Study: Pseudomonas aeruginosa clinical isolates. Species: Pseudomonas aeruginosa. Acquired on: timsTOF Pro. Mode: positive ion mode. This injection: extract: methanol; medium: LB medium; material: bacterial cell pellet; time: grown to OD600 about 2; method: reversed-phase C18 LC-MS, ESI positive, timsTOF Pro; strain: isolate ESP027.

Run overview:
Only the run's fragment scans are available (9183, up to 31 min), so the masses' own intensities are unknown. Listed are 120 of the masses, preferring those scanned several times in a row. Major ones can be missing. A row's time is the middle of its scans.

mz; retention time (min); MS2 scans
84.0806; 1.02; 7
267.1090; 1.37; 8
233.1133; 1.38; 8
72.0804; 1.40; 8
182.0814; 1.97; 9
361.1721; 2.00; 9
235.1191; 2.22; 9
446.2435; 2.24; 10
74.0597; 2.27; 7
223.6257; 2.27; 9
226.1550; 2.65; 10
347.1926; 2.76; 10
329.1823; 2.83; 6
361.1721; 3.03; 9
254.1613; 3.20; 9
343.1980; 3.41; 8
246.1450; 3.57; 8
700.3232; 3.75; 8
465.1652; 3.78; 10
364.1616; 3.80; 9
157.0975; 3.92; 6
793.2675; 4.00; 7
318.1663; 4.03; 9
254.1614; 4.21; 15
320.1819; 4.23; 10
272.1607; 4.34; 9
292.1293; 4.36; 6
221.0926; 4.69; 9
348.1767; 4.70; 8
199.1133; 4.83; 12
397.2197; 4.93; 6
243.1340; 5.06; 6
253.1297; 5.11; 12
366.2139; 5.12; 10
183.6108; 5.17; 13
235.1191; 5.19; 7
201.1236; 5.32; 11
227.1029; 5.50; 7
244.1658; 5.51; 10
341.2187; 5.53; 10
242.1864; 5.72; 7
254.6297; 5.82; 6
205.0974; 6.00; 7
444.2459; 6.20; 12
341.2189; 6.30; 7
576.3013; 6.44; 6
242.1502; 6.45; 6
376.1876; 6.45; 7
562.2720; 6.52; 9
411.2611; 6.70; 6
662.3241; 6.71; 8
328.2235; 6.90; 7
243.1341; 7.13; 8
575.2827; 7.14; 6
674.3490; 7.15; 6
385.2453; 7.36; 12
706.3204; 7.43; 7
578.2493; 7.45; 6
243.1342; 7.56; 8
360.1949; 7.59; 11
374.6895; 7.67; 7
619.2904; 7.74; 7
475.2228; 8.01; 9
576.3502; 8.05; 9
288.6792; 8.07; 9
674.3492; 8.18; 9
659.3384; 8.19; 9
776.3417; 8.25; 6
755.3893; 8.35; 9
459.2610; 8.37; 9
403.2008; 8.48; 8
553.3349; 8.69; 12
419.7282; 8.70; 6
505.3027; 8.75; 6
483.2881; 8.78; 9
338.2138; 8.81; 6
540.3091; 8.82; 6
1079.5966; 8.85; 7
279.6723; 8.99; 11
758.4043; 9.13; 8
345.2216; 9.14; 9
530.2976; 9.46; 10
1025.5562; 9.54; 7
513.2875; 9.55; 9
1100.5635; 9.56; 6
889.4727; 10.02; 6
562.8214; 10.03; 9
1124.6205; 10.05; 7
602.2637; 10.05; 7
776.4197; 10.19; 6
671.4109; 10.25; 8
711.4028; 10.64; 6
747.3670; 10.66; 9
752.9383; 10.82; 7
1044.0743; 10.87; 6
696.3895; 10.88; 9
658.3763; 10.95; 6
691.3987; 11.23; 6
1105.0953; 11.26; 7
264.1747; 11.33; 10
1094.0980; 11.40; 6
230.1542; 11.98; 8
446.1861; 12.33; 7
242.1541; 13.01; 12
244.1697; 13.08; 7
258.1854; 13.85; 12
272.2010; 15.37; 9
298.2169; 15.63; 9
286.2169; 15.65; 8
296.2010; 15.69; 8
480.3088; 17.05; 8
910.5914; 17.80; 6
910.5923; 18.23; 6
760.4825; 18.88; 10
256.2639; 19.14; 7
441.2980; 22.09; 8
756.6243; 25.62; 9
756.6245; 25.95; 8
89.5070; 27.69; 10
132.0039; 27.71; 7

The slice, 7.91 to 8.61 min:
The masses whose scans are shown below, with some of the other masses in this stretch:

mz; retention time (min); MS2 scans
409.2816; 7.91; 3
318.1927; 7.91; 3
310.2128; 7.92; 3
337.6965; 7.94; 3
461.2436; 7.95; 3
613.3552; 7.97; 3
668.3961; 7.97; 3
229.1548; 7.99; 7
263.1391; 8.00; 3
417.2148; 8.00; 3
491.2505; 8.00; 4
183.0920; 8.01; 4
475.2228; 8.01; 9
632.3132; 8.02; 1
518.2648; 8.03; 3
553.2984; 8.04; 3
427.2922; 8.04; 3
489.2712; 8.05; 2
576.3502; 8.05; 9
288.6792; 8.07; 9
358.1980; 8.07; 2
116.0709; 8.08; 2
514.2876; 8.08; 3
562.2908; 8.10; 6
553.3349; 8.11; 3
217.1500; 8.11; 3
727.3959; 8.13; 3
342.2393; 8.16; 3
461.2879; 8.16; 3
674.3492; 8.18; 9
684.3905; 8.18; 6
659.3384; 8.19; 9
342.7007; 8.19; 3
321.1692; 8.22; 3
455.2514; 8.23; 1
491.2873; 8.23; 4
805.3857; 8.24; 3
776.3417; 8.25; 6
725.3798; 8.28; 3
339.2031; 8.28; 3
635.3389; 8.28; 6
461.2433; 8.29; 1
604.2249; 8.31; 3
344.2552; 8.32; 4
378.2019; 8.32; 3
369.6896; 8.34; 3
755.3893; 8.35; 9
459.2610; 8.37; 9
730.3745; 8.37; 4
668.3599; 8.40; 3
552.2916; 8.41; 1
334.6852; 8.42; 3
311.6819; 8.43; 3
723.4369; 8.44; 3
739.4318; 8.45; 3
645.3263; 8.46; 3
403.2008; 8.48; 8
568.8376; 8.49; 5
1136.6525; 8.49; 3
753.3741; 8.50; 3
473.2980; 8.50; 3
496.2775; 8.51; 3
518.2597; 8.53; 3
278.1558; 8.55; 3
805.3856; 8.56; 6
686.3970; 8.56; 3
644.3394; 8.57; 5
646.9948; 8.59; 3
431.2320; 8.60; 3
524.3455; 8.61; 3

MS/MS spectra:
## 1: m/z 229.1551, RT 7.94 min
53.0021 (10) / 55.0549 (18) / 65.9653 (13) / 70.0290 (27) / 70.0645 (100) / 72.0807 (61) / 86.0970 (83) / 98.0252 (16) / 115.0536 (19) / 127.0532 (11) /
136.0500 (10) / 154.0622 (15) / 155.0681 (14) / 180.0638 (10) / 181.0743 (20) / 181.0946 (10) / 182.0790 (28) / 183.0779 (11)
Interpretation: Tentative composition C11H21N2O3+. Possibly formed in the source. Estimated probability 0.89.
Peaks: 154.0622 = C8H10O3+• | 115.0536 = C9H7+ | 86.0970 = C5H12N+ | 72.0807 = C4H10N+ | 70.0645 = C4H8N+ | 70.0290 = C3H4NO+ | 55.0549 = C4H7+ | 53.0021 = C3HO+

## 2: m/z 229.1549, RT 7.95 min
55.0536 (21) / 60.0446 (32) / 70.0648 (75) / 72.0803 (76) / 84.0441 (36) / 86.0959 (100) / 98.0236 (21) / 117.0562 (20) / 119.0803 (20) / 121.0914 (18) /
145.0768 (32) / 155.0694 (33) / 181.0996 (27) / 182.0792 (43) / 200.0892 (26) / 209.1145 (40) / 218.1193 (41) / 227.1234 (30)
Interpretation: Tentative composition C11H21N2O3+. Estimated probability 0.83. Likely class: Carboxylic acids and derivatives.
Peaks: 145.0768 = C9H9N2+ | 98.0236 = C4H4NO2+ | 86.0959 = C5H12N+ | 84.0441 = C4H6NO+ | 72.0803 = C4H10N+ | 70.0648 = C4H8N+ | 60.0446 = C2H6NO+ | 55.0536 = C4H7+

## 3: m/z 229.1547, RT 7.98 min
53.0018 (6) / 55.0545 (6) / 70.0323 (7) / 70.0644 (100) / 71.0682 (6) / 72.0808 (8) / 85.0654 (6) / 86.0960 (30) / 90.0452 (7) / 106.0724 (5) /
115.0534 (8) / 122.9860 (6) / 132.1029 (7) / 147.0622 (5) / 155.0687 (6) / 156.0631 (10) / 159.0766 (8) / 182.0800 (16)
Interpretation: C11H21N2O3+; most likely C11H20N2O3 as [M+H]+. No structure assigned. Estimated probability 0.85.
Peaks: 159.0766 = C6H11N2O3+ | 132.1029 = C6H14NO2+ | 115.0534 = C9H7+ | 86.0960 = C5H12N+ | 85.0654 = C5H9O+ | 72.0808 = C4H10N+ | 70.0644 = C4H8N+ | 55.0545 = C4H7+ | 53.0018 = C3HO+

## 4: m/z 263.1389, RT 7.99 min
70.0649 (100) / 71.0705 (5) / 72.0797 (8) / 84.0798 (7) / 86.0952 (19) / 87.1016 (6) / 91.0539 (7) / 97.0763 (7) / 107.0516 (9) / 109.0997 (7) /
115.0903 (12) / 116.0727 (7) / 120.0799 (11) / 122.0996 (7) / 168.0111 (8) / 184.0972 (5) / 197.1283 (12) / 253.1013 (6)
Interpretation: C14H19N2O3+; most likely C14H18N2O3 as [M+H]+. No structure assigned. Estimated probability 0.83. Likely class: Carboxylic acids and derivatives.
Peaks: 197.1283 = C10H17N2O2+ | 184.0972 = C9H14NO3+ | 97.0763 = C5H9N2+ | 91.0539 = C7H7+ | 70.0649 = C4H8N+

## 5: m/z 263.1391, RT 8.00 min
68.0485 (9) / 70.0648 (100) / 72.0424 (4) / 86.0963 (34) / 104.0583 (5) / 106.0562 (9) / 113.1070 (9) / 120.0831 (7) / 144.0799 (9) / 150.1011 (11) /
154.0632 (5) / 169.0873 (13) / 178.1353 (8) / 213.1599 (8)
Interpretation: C14H19N2O3+; most likely C14H18N2O3 as [M+H]+. No structure assigned. This scan alone may not settle the call. Estimated probability 0.74.
Peaks: 113.1070 = C6H13N2+ | 86.0963 = C5H12N+ | 70.0648 = C4H8N+

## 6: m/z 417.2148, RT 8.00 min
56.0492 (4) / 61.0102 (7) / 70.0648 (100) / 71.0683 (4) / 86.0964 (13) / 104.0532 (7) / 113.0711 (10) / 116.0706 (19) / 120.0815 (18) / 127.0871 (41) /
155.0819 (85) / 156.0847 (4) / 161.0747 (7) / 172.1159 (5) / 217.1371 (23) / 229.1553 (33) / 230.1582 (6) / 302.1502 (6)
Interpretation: C21H29N4O5+; most likely C21H28N4O5 as [M+H]+. No structure assigned. Estimated probability 0.90.
Peaks: 302.1502 = C16H20N3O3+ | 229.1553 = C11H21N2O3+ | 155.0819 = C7H11N2O2+ | 127.0871 = C6H11N2O+ | 120.0815 = C8H10N+ | 116.0706 = C5H10NO2+ | 113.0711 = C5H9N2O+ | 86.0964 = C5H12N+ | 70.0648 = C4H8N+
Candidates for C21H28N4O5 [M+H]+, with the chance of each: NCC(=O)N1CCCC1C(=O)NC(Cc1ccccc1)C(=O)N1CCCC1C(=O)O (in silico), p=0.19 | none of these, p=0.81

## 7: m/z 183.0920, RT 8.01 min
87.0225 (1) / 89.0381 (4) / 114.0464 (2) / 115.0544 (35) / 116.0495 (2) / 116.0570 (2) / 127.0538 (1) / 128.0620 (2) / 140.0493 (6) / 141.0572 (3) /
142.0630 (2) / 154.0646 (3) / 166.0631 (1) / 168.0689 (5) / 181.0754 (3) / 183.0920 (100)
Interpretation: [M+H]+ of C12H10N2, probably Harman, Cc1nccc2c1[nH]c1ccccc12. Estimated probability 0.81. Likely class: Harmala alkaloids.
Peaks: 183.0920 = precursor | 168.0689 = C11H8N2+• | 154.0646 = C11H8N+ | 140.0493 = C10H6N+ | 116.0495 = C8H6N+ | 115.0544 = C9H7+ | 89.0381 = C7H5+
Candidates for C12H10N2 [M+H]+, with the chance of each: Harman, Cc1nccc2c1[nH]c1ccccc12, p=0.81 | none of these, p=0.19

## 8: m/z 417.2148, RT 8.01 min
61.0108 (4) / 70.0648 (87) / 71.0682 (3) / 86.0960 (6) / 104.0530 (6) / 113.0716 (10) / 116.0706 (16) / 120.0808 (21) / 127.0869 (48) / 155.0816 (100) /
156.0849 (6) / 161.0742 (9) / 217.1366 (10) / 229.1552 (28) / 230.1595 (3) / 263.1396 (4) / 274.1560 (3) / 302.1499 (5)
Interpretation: C21H29N4O5+; most likely C21H28N4O5 as [M+H]+. No structure assigned. Estimated probability 0.90.
Peaks: 302.1499 = C16H20N3O3+ | 229.1552 = C11H21N2O3+ | 155.0816 = C7H11N2O2+ | 127.0869 = C6H11N2O+ | 120.0808 = C8H10N+ | 116.0706 = C5H10NO2+ | 113.0716 = C5H9N2O+ | 86.0960 = C5H12N+ | 70.0648 = C4H8N+
Candidates for C21H28N4O5 [M+H]+, with the chance of each: NCC(=O)N1CCCC1C(=O)NC(Cc1ccccc1)C(=O)N1CCCC1C(=O)O (in silico), p=0.19 | none of these, p=0.81

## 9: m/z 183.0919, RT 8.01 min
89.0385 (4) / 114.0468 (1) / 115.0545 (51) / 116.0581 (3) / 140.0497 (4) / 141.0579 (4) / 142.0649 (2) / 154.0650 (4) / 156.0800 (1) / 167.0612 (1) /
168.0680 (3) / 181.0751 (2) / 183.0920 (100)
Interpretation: [M+H]+ of C12H10N2, probably Harman, Cc1nccc2c1[nH]c1ccccc12. Estimated probability 0.81. Likely class: Harmala alkaloids.
Peaks: 183.0920 = precursor | 154.0650 = C11H8N+ | 142.0649 = C10H8N+ | 140.0497 = C10H6N+ | 115.0545 = C9H7+ | 89.0385 = C7H5+
Candidates for C12H10N2 [M+H]+, with the chance of each: Harman, Cc1nccc2c1[nH]c1ccccc12, p=0.81 | none of these, p=0.19

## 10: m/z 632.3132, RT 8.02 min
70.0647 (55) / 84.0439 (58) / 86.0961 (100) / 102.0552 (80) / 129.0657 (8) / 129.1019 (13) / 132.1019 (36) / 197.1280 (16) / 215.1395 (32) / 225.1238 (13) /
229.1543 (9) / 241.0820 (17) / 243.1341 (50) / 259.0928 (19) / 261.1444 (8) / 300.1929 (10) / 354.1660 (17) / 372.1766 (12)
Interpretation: C27H46N5O12+; most likely C27H45N5O12 as [M+H]+. No structure assigned. Estimated probability 0.94.
Peaks: 372.1766 = C16H26N3O7+ | 354.1660 = C16H24N3O6+ | 300.1929 = C14H26N3O4+ | 261.1444 = C11H21N2O5+ | 259.0928 = C10H15N2O6+ | 243.1341 = C11H19N2O4+ | 241.0820 = C10H13N2O5+ | 229.1543 = C11H21N2O3+ | 225.1238 = C11H17N2O3+ | 215.1395 = C10H19N2O3+ | 197.1280 = C10H17N2O2+ | 132.1019 = C6H14NO2+ | 129.1019 = C6H13N2O+ | 129.0657 = C5H9N2O2+ | 102.0552 = C4H8NO2+ | 86.0961 = C5H12N+ | 84.0439 = C4H6NO+ | 70.0647 = C4H8N+

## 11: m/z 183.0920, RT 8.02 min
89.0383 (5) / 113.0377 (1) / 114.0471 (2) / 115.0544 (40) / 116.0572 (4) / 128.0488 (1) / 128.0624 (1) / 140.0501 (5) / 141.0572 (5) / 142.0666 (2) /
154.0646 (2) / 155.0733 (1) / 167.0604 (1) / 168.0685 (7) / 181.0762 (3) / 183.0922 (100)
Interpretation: [M+H]+ of C12H10N2, probably Harman, Cc1nccc2c1[nH]c1ccccc12. Estimated probability 0.81. Likely class: Harmala alkaloids.
Peaks: 183.0922 = precursor | 168.0685 = C11H8N2+• | 154.0646 = C11H8N+ | 141.0572 = C10H7N+• | 140.0501 = C10H6N+ | 115.0544 = C9H7+ | 89.0383 = C7H5+
Candidates for C12H10N2 [M+H]+, with the chance of each: Harman, Cc1nccc2c1[nH]c1ccccc12, p=0.81 | none of these, p=0.19

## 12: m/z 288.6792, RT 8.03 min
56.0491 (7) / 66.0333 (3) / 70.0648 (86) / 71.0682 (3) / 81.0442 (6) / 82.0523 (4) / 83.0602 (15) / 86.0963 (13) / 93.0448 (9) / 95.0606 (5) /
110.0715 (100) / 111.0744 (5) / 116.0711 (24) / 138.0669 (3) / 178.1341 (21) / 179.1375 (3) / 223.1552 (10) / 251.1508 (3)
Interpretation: Fragments with one fitting formula: 86.0963 C5H12N+, 83.0602 C4H7N2+, 81.0442 C4H5N2+, 70.0648 C4H8N+, 56.0491 C3H6N+.

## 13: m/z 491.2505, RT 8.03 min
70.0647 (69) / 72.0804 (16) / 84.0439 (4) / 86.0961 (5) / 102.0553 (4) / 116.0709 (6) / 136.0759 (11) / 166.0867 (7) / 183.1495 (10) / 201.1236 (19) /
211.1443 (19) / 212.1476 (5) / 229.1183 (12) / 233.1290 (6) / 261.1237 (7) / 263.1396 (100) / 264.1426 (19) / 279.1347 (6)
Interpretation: C24H35N4O7+; most likely C24H34N4O7 as [M+H]+. No structure assigned. Estimated probability 0.95.
Peaks: 279.1347 = C14H19N2O4+ | 263.1396 = C14H19N2O3+ | 261.1237 = C14H17N2O3+ | 233.1290 = C13H17N2O2+ | 229.1183 = C10H17N2O4+ | 211.1443 = C11H19N2O2+ | 201.1236 = C9H17N2O3+ | 183.1495 = C10H19N2O+ | 166.0867 = C9H12NO2+ | 136.0759 = C8H10NO+ | 116.0709 = C5H10NO2+ | 102.0553 = C4H8NO2+ | 86.0961 = C5H12N+ | 72.0804 = C4H10N+ | 70.0647 = C4H8N+
Candidates for C24H34N4O7 [M+H]+, with the chance of each: CC(C)C(N)C(=O)NC(CCC(=O)O)C(=O)N1CCCC1C(=O)NC(Cc1ccccc1)C(=O)O (in silico), p=0.21 | none of these, p=0.79

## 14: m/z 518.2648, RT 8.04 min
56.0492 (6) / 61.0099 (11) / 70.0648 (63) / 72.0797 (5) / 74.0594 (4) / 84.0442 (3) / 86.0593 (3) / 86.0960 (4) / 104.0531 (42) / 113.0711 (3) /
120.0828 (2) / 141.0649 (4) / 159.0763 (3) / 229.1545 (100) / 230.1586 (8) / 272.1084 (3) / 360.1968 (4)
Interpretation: C22H40N5O7S+; most likely C22H39N5O7S as [M+H]+. No structure assigned. Estimated probability 0.98.
Peaks: 229.1545 = C11H21N2O3+ | 104.0531 = C4H10NS+ | 86.0960 = C5H12N+ | 70.0648 = C4H8N+ | 61.0099 = C2H5S+ | 56.0492 = C3H6N+

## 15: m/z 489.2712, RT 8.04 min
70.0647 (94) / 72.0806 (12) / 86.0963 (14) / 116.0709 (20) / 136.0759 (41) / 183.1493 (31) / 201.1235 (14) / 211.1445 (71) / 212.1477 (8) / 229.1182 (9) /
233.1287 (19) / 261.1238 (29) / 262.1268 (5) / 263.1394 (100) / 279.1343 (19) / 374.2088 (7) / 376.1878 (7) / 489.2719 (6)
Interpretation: Tentatively CC(C)CC(N)C(=O)N1CCCC1C(=O)NC(Cc1ccc(O)cc1)C(=O)N1CCCC1C(=O)O or a related isomer (C25H36N4O6, [M+H]+). Estimated probability 0.63. Likely class: Polypeptides.
Peaks: 489.2719 = precursor | 376.1878 = C19H26N3O5+ | 374.2088 = C20H28N3O4+ | 279.1343 = C14H19N2O4+ | 263.1394 = C14H19N2O3+ | 261.1238 = C14H17N2O3+ | 233.1287 = C13H17N2O2+ | 229.1182 = C10H17N2O4+ | 211.1445 = C11H19N2O2+ | 201.1235 = C9H17N2O3+ | 183.1493 = C10H19N2O+ | 136.0759 = C8H10NO+ | 116.0709 = C5H10NO2+ | 86.0963 = C5H12N+ | 72.0806 = C4H10N+ | 70.0647 = C4H8N+

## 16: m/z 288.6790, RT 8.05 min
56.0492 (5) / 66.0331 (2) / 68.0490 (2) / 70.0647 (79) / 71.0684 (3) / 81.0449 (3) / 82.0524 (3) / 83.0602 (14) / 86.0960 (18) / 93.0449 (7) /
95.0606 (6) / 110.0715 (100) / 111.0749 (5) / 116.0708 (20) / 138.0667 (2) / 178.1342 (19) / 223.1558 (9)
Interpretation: Fragments with one fitting formula: 86.0960 C5H12N+, 83.0602 C4H7N2+, 70.0647 C4H8N+, 56.0492 C3H6N+.

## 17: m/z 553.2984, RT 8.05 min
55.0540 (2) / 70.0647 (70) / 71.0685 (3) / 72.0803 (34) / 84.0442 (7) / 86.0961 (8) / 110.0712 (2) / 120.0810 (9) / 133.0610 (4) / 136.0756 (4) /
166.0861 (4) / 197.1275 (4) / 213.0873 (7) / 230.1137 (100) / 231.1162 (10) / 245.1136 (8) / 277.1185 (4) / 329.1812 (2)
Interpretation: Ion formula C25H41N6O8+; adduct and structure open. Estimated probability 0.99.
Peaks: 245.1136 = C10H17N2O5+ | 230.1137 = C9H16N3O4+ | 213.0873 = C9H13N2O4+ | 136.0756 = C8H10NO+ | 120.0810 = C8H10N+ | 86.0961 = C5H12N+ | 84.0442 = C4H6NO+ | 72.0803 = C4H10N+ | 70.0647 = C4H8N+

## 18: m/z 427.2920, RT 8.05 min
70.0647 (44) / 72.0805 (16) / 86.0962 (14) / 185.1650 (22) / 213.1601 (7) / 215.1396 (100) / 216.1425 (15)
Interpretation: C21H39N4O5+; most likely C21H38N4O5 as [M+H]+. No structure assigned. Estimated probability 0.99. Likely class: Polypeptides.
Peaks: 215.1396 = C10H19N2O3+ | 213.1601 = C11H21N2O2+ | 185.1650 = C10H21N2O+ | 86.0962 = C5H12N+ | 72.0805 = C4H10N+ | 70.0647 = C4H8N+
Candidates for C21H38N4O5 [M+H]+, with the chance of each: CC(C)CC(NC(=O)C(N)C(C)C)C(=O)N1CCCC1C(=O)NC(C(=O)O)C(C)C, p=0.15 | CCC(C)C(NC(=O)C(N)C(C)C)C(=O)N1CCCC1C(=O)NC(C(=O)O)C(C)C (in silico), p=0.07 | none of these, p=0.78

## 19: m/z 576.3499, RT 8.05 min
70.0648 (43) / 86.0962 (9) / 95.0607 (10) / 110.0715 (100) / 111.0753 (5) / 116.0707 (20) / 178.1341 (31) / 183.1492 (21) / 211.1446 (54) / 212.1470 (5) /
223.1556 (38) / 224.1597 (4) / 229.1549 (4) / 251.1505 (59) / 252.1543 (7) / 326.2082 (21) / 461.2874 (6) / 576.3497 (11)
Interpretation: C28H46N7O6+; most likely C28H45N7O6 as [M+H]+. No structure assigned. Estimated probability 0.99. Likely class: Polypeptides.
Peaks: 576.3497 = precursor | 461.2874 = C23H37N6O4+ | 251.1505 = C12H19N4O2+ | 223.1556 = C11H19N4O+ | 211.1446 = C11H19N2O2+ | 183.1492 = C10H19N2O+ | 178.1341 = C10H16N3+ | 116.0707 = C5H10NO2+ | 110.0715 = C5H8N3+ | 95.0607 = C5H7N2+ | 86.0962 = C5H12N+ | 70.0648 = C4H8N+

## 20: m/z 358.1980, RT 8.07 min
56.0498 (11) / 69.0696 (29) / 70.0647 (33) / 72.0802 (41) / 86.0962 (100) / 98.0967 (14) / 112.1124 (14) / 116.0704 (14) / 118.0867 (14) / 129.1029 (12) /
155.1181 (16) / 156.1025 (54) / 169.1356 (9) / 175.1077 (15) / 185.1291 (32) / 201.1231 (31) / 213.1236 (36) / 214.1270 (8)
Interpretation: C16H28N3O6+; most likely C16H27N3O6 as [M+H]+. No structure assigned. Estimated probability 0.95.
Peaks: 213.1236 = C10H17N2O3+ | 201.1231 = C9H17N2O3+ | 185.1291 = C9H17N2O2+ | 175.1077 = C7H15N2O3+ | 156.1025 = C8H14NO2+ | 155.1181 = C8H15N2O+ | 129.1029 = C6H13N2O+ | 118.0867 = C5H12NO2+ | 116.0704 = C5H10NO2+ | 112.1124 = C7H14N+ | 98.0967 = C6H12N+ | 86.0962 = C5H12N+ | 72.0802 = C4H10N+ | 70.0647 = C4H8N+ | 69.0696 = C5H9+ | 56.0498 = C3H6N+

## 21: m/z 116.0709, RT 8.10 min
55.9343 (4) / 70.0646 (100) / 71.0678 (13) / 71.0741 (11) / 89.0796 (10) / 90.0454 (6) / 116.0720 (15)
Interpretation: Ion formula C5H10NO2+; adduct and structure open. Estimated probability 1.00. Likely class: Carboxylic acids and derivatives. Possibly formed in the source.
Peaks: 116.0720 = precursor | 70.0646 = C4H8N+

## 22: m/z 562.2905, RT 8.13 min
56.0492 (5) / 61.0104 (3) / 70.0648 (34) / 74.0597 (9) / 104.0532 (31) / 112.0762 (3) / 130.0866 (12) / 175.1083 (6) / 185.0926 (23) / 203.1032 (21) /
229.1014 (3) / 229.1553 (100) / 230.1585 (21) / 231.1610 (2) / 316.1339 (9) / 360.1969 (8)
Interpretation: C24H44N5O8S+; most likely C24H43N5O8S as [M+H]+. No structure assigned. Estimated probability 0.94.
Peaks: 316.1339 = C13H22N3O4S+ | 229.1553 = C11H21N2O3+ | 203.1032 = C8H15N2O4+ | 185.0926 = C8H13N2O3+ | 175.1083 = C7H15N2O3+ | 130.0866 = C6H12NO2+ | 104.0532 = C4H10NS+ | 74.0597 = C3H8NO+ | 70.0648 = C4H8N+ | 56.0492 = C3H6N+
Candidates for C24H43N5O8S [M+H]+, with the chance of each: CSCCC(NC(=O)C(NC(=O)C(N)C(C)O)C(C)O)C(=O)N1CCCC1C(=O)NC(CC(C)C)C(=O)O (in silico), p=0.07 | CCC(C)C(NC(=O)C1CCCN1C(=O)C(CCSC)NC(=O)C(NC(=O)C(N)C(C)O)C(C)O)C(=O)O (in silico), p=0.05 | none of these, p=0.88

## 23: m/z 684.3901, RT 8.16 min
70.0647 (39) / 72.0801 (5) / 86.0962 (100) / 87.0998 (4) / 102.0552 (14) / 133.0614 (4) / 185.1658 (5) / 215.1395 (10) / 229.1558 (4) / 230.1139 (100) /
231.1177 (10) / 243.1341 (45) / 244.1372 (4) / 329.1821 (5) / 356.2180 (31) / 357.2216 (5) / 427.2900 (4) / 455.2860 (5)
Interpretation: C31H54N7O10+; most likely C31H53N7O10 as [M+H]+. No structure assigned. Estimated probability 0.97.
Peaks: 356.2180 = C17H30N3O5+ | 243.1341 = C11H19N2O4+ | 230.1139 = C9H16N3O4+ | 229.1558 = C11H21N2O3+ | 215.1395 = C10H19N2O3+ | 185.1658 = C10H21N2O+ | 133.0614 = C4H9N2O3+ | 102.0552 = C4H8NO2+ | 86.0962 = C5H12N+ | 72.0801 = C4H10N+ | 70.0647 = C4H8N+

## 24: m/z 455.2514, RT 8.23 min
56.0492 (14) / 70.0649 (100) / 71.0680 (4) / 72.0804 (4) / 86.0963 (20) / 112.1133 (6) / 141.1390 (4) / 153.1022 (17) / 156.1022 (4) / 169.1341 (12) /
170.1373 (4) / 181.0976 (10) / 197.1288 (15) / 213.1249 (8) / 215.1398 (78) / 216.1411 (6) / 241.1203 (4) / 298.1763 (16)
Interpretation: C21H35N4O7+; most likely C21H34N4O7 as [M+H]+. No structure assigned. Estimated probability 0.80.
Peaks: 298.1763 = C14H24N3O4+ | 215.1398 = C10H19N2O3+ | 197.1288 = C10H17N2O2+ | 181.0976 = C9H13N2O2+ | 169.1341 = C9H17N2O+ | 156.1022 = C8H14NO2+ | 153.1022 = C8H13N2O+ | 86.0963 = C5H12N+ | 72.0804 = C4H10N+ | 70.0649 = C4H8N+ | 56.0492 = C3H6N+

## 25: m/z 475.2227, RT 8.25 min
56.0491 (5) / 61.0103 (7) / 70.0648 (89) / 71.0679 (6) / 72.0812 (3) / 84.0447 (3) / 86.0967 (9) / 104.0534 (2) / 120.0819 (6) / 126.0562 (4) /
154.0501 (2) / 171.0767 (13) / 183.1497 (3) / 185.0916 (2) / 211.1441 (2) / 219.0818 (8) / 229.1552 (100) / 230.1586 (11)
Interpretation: Ion formula C20H35N4O7S+; adduct and structure open. Estimated probability 1.00.
Peaks: 229.1552 = C11H21N2O3+ | 171.0767 = C7H11N2O3+ | 120.0819 = C8H10N+ | 86.0967 = C5H12N+ | 70.0648 = C4H8N+ | 61.0103 = C2H5S+ | 56.0491 = C3H6N+

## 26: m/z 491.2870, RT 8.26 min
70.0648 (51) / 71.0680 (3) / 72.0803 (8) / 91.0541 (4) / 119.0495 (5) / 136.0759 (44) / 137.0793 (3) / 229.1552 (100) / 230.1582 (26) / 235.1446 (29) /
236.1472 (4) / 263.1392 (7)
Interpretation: Ion formula C25H39N4O6+; adduct and structure open. Estimated probability 1.00.
Peaks: 263.1392 = C14H19N2O3+ | 235.1446 = C13H19N2O2+ | 229.1552 = C11H21N2O3+ | 136.0759 = C8H10NO+ | 119.0495 = C8H7O+ | 72.0803 = C4H10N+ | 70.0648 = C4H8N+

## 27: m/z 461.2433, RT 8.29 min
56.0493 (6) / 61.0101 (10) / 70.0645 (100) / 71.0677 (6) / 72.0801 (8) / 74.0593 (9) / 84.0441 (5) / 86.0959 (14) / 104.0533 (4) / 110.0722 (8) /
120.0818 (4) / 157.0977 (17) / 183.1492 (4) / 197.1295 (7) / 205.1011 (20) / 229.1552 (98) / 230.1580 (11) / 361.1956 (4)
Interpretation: C20H37N4O6S+; most likely C20H36N4O6S as [M+H]+. No structure assigned. Estimated probability 0.95. Likely class: Carboxylic acids and derivatives.
Peaks: 229.1552 = C11H21N2O3+ | 197.1295 = C10H17N2O2+ | 183.1492 = C10H19N2O+ | 157.0977 = C7H13N2O2+ | 120.0818 = C8H10N+ | 110.0722 = C5H8N3+ | 104.0533 = C4H10NS+ | 86.0959 = C5H12N+ | 84.0441 = C4H6NO+ | 74.0593 = C3H8NO+ | 72.0801 = C4H10N+ | 70.0645 = C4H8N+ | 61.0101 = C2H5S+ | 56.0493 = C3H6N+
Candidates for C20H36N4O6S [M+H]+, with the chance of each: CCC(C)C(NC(=O)C1CCCN1C(=O)C(CCSC)NC(=O)C(N)C(C)O)C(=O)O (in silico), p=0.11 | CSCCC(NC(=O)C(N)C(C)O)C(=O)N1CCCC1C(=O)NC(CC(C)C)C(=O)O (in silico), p=0.05 | none of these, p=0.84

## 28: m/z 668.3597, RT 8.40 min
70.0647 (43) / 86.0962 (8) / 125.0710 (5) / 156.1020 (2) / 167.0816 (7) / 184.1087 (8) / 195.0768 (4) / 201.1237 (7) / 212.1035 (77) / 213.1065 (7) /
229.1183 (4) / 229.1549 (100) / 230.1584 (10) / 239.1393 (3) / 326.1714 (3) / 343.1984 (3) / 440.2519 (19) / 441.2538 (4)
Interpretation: C30H50N7O10+; most likely C30H49N7O10 as [M+H]+. No structure assigned. Estimated probability 0.99.
Peaks: 440.2519 = C20H34N5O6+ | 229.1549 = C11H21N2O3+ | 229.1183 = C10H17N2O4+ | 212.1035 = C9H14N3O3+ | 201.1237 = C9H17N2O3+ | 184.1087 = C8H14N3O2+ | 167.0816 = C8H11N2O2+ | 125.0710 = C6H9N2O+ | 86.0962 = C5H12N+ | 70.0647 = C4H8N+

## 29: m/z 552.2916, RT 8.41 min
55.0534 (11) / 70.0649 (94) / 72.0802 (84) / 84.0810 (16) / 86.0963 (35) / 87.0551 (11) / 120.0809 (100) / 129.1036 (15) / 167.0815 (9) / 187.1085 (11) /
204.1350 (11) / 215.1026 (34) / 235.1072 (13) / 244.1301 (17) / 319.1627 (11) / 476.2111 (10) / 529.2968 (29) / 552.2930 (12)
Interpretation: Fragments with one fitting formula: 167.0815 C8H11N2O2+, 120.0809 C8H10N+, 87.0551 C3H7N2O+, 86.0963 C5H12N+, 84.0810 C5H10N+, 70.0649 C4H8N+.

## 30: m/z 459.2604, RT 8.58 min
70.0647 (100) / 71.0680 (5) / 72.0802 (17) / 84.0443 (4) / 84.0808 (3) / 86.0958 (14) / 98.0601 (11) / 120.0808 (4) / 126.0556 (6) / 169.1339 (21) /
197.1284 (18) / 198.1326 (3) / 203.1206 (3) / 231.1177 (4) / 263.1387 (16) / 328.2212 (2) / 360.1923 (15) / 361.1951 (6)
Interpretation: C24H35N4O5+; most likely C24H34N4O5 as [M+H]+. No structure assigned. Estimated probability 0.96.
Peaks: 360.1923 = C19H26N3O4+ | 263.1387 = C14H19N2O3+ | 197.1284 = C10H17N2O2+ | 169.1339 = C9H17N2O+ | 126.0556 = C6H8NO2+ | 98.0601 = C5H8NO+ | 86.0958 = C5H12N+ | 72.0802 = C4H10N+ | 70.0647 = C4H8N+
Candidates for C24H34N4O5 [M+H]+, with the chance of each: CC(C)C(N)C(=O)N1CCCC1C(=O)N1CCCC1C(=O)NC(Cc1ccccc1)C(=O)O (in silico), p=0.22 | none of these, p=0.78

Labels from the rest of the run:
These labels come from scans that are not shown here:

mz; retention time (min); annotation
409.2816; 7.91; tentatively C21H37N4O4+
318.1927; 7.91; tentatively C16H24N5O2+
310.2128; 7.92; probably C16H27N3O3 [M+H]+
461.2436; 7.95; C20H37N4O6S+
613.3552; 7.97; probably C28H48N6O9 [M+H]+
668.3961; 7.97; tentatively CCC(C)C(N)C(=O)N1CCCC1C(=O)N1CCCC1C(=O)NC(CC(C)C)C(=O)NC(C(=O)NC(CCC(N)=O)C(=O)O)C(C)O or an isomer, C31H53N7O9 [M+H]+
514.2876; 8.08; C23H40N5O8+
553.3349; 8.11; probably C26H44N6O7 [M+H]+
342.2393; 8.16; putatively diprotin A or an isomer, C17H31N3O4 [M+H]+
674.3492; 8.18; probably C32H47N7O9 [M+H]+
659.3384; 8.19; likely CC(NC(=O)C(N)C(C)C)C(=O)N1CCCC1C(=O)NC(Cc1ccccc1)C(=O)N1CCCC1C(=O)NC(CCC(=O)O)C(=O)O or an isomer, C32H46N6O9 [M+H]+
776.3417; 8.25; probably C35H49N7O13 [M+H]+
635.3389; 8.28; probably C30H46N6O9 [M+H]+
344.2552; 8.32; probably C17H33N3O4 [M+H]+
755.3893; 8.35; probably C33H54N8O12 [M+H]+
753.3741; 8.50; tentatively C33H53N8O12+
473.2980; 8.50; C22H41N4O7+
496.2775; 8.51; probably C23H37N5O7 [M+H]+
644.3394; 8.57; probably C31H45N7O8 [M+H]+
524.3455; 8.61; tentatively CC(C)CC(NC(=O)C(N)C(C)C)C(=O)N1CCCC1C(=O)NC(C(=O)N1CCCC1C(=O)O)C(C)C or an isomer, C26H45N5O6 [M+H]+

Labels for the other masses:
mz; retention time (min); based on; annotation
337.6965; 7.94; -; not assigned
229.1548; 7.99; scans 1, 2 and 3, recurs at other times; probably C11H20N2O3 [M+H]+ (perhaps background, or a peak's tail)
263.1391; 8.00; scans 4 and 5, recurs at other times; probably C14H18N2O3 [M+H]+ (perhaps background, or a peak's tail)
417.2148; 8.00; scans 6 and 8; probably C21H28N4O5 [M+H]+
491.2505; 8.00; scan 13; probably C24H34N4O7 [M+H]+
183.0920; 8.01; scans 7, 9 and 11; likely Harman, C12H10N2 [M+H]+
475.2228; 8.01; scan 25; C20H35N4O7S+
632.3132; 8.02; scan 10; probably C27H45N5O12 [M+H]+
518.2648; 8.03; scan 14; probably C22H39N5O7S [M+H]+
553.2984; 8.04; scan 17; C25H41N6O8+
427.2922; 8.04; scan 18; probably C21H38N4O5 [M+H]+
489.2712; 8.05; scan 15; tentatively CC(C)CC(N)C(=O)N1CCCC1C(=O)NC(Cc1ccc(O)cc1)C(=O)N1CCCC1C(=O)O or an isomer, C25H36N4O6 [M+H]+
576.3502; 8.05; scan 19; probably C28H45N7O6 [M+H]+
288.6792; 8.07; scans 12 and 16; not assigned
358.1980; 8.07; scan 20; probably C16H27N3O6 [M+H]+
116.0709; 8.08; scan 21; C5H10NO2+
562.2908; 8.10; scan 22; probably C24H43N5O8S [M+H]+
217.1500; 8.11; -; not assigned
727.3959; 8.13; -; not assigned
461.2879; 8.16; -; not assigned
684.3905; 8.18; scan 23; probably C31H53N7O10 [M+H]+
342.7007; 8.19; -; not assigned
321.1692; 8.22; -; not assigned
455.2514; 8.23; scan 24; probably C21H34N4O7 [M+H]+
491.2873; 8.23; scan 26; C25H39N4O6+
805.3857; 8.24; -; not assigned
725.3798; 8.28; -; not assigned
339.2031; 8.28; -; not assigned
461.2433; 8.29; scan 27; probably C20H36N4O6S [M+H]+
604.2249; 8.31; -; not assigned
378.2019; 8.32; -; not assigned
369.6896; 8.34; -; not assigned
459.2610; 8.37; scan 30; probably C24H34N4O5 [M+H]+
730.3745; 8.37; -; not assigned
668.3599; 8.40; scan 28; probably C30H49N7O10 [M+H]+
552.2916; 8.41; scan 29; not assigned
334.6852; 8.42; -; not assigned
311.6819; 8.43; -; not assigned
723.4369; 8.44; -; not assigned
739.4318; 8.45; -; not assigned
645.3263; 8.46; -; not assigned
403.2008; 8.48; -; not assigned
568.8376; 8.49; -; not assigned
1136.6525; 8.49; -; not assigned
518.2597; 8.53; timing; probably [M+Na]+ of the molecule that gives 496.2775 (C23H37N5O7)
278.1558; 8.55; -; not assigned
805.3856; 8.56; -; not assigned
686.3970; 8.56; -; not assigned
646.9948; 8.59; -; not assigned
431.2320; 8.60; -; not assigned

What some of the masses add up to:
- At 8.51 min, 2 masses probably come from one molecule, C23H37N5O7: 496.2775 [M+H]+ and 518.2597 [M+Na]+.